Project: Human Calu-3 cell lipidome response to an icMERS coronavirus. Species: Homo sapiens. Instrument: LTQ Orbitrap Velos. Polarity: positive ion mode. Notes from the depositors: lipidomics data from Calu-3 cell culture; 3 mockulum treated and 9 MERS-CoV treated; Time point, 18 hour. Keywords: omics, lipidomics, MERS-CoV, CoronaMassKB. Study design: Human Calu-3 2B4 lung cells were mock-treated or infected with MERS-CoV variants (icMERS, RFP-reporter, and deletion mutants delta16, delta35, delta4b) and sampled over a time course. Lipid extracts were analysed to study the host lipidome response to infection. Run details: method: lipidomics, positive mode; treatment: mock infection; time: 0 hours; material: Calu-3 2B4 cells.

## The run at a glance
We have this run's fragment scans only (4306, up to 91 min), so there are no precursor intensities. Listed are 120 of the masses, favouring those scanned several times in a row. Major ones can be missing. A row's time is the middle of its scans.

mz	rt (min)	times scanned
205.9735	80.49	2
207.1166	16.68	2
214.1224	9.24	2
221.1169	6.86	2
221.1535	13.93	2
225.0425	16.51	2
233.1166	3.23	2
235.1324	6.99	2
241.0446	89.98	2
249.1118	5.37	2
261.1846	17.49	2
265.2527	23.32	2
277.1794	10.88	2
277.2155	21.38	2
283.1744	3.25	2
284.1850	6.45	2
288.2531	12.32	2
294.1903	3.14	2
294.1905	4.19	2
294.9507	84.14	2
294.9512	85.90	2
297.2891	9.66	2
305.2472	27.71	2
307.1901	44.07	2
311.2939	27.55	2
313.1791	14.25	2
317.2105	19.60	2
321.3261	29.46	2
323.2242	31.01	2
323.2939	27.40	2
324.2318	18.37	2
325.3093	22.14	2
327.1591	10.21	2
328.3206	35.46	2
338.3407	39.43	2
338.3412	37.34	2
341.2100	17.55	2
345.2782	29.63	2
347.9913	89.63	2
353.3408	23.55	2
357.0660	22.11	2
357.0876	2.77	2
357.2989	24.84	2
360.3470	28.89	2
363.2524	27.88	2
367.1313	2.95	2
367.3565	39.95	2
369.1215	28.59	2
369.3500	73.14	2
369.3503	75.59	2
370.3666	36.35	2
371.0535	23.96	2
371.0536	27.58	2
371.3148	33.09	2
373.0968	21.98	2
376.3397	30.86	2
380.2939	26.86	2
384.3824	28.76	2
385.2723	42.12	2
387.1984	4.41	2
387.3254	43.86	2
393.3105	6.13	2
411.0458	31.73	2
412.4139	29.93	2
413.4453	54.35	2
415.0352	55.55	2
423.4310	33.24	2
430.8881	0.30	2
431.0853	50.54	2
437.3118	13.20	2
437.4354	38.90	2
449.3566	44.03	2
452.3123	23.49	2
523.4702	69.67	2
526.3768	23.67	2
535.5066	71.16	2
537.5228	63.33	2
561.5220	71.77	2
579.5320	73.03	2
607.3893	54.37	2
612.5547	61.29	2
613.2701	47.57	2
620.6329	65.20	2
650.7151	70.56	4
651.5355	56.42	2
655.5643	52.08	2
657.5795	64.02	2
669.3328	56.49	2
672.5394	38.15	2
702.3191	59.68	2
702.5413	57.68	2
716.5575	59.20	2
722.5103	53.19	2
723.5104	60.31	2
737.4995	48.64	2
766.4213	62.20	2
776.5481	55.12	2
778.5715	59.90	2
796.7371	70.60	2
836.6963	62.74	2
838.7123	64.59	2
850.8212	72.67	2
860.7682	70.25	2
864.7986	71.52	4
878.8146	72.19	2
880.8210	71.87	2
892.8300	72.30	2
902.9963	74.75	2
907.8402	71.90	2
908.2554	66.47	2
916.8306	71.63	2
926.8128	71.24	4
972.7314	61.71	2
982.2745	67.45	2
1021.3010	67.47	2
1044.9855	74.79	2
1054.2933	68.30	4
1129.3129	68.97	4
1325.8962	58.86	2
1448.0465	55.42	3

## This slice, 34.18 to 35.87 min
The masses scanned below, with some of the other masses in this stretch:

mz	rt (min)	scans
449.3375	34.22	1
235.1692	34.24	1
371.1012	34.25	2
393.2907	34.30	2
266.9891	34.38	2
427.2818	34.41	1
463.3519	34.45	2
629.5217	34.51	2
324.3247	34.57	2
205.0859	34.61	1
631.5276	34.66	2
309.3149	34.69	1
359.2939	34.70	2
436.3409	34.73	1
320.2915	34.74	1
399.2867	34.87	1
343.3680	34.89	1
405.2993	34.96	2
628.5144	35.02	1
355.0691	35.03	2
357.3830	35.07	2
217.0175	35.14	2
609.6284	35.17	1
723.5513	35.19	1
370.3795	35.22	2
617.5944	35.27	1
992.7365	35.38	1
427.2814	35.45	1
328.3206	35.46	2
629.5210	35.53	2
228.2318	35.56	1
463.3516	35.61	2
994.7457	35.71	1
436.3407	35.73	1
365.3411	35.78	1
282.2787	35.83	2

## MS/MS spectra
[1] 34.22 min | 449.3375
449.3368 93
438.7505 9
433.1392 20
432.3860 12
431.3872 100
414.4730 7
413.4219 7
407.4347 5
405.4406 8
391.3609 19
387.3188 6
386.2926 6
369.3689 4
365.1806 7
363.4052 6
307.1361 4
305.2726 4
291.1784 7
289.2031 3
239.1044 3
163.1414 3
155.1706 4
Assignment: Ion formula probably C26H45N2O4+. This scan alone may not settle the call. Much of the strong signal is not assigned to this ion.

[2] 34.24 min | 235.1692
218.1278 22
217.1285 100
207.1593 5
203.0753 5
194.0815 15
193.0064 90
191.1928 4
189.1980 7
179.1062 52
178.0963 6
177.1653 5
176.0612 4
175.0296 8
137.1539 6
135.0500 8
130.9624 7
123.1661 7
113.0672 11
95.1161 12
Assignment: Ion formula probably C15H23O2+. This scan alone may not settle the call. Much of the strong signal is not assigned to this ion.

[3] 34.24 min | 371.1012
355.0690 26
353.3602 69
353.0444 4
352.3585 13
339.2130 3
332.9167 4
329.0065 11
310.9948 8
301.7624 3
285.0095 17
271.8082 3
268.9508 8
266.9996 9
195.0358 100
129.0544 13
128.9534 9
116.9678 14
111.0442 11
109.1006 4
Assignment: Reads as siloxane background ion. This scan alone may not settle the call. (p = 0.93)

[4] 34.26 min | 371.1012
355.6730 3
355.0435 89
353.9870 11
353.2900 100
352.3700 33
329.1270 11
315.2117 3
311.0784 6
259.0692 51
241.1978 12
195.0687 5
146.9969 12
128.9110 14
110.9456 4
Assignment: Reads as siloxane background ion. This scan alone may not settle the call. (p = 0.93)

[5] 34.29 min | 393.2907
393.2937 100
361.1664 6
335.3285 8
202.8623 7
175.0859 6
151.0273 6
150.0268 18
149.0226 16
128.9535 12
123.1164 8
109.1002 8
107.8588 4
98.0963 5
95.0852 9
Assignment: Small ions: 123.1164 C9H15+, 109.1002 C8H13+, 98.0963 C6H12N+, 95.0852 C7H11+. No confident formula. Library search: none.

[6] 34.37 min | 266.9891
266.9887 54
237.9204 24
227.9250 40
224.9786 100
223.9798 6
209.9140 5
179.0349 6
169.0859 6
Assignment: Reads as inorganic or metal-containing ion. (p = 0.80)

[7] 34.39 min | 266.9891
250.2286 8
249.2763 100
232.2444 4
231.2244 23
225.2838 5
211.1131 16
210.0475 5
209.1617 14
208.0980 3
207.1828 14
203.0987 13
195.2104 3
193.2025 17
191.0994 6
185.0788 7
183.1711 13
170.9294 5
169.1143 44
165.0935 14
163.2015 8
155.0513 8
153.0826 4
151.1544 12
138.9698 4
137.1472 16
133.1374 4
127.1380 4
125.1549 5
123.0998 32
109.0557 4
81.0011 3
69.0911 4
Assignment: Reads as inorganic or metal-containing ion. This scan alone may not settle the call. (p = 0.78)

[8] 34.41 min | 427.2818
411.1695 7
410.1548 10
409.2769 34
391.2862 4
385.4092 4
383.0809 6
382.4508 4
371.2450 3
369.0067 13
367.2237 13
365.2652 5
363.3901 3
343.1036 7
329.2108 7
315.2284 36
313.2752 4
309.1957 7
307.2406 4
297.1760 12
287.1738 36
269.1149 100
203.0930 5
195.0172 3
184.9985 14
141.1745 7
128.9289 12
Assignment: Ion formula probably C25H40NaO4+. Another ion of the same compound would help confirm this. (p = 0.60).
Annotated peaks:
  269.1149: C15H18NaO3+
  315.2284: C19H32NaO2+
  329.2108: C21H29O3+
  367.2237: C22H32NaO3+

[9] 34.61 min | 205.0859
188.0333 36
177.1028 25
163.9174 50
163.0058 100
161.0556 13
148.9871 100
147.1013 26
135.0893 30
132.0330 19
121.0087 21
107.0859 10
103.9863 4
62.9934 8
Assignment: Small ions: 107.0859 C8H11+. No confident formula. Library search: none.

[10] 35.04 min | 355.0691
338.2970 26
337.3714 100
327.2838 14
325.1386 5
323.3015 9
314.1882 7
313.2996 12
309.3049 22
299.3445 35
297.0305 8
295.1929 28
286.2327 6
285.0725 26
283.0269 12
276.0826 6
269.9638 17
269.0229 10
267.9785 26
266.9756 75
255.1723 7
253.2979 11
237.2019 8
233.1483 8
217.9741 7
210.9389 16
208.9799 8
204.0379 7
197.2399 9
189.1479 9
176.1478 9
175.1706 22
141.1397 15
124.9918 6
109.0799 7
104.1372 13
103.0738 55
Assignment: Reads as siloxane background ion. This scan alone may not settle the call. (p = 0.93)

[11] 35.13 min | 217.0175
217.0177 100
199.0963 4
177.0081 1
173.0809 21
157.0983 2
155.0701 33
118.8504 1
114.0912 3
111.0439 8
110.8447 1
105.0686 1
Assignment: Small ions: 111.0439 C6H7O2+. No confident formula. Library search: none.

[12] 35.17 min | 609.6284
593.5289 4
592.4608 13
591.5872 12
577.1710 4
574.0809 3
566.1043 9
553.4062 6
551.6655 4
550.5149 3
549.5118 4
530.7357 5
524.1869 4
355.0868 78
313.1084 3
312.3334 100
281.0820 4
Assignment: Reads as siloxane background ion. This scan alone may not settle the call. (p = 0.93)

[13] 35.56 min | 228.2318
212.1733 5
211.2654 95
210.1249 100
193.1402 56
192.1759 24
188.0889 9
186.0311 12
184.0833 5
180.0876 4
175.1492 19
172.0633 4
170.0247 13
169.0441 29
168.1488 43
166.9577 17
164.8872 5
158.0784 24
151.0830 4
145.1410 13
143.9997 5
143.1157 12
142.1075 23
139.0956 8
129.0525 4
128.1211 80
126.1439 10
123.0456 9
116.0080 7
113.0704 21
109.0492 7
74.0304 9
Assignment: Ion formula probably C14H30NO+.

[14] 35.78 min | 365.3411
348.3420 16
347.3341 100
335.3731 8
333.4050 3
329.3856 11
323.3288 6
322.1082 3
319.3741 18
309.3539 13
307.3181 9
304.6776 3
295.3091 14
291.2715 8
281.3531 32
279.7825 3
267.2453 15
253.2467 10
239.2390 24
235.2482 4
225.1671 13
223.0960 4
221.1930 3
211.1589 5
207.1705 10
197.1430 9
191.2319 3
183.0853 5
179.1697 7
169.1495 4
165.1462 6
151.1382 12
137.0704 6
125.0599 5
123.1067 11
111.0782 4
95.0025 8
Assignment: Ion formula C24H45O2+; adduct and structure open. This scan alone may not settle the call.

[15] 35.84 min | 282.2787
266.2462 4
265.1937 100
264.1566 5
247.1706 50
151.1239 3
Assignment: Ion formula probably C18H36NO+. Much of the strong signal is not assigned to this ion.

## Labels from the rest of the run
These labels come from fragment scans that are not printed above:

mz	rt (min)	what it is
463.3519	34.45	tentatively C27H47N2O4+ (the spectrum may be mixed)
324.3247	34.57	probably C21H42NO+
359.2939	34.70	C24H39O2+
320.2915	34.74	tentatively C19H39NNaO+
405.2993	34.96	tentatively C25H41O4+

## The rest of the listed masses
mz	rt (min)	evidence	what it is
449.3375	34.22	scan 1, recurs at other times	tentatively C26H45N2O4+ (the spectrum may be mixed) (perhaps background, or a peak's tail)
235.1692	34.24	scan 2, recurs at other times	tentatively C15H23O2+ (the spectrum may be mixed) (perhaps background, or a peak's tail)
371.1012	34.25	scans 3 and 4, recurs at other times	probably a siloxane background ion (perhaps background, or a peak's tail)
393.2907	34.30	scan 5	unknown
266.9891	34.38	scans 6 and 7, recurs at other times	probably an inorganic or metal-containing ion (perhaps background, or a peak's tail)
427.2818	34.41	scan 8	tentatively C25H40NaO4+
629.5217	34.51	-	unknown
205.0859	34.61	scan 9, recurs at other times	unknown (perhaps background, or a peak's tail)
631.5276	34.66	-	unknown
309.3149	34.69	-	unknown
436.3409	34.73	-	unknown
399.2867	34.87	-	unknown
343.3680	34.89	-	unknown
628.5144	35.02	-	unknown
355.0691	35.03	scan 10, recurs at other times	probably a siloxane background ion (perhaps background, or a peak's tail)
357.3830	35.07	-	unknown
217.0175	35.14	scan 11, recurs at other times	unknown (perhaps background, or a peak's tail)
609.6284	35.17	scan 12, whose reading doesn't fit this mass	unknown
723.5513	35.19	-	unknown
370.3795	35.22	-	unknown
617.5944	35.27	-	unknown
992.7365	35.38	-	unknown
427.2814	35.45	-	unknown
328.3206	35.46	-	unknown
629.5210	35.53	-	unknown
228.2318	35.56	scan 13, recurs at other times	tentatively C14H30NO+ (perhaps background, or a peak's tail)
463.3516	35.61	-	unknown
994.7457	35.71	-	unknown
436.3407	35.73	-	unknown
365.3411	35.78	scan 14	probably C24H45O2+
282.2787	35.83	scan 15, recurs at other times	tentatively C18H36NO+ (the spectrum may be mixed) (perhaps background, or a peak's tail)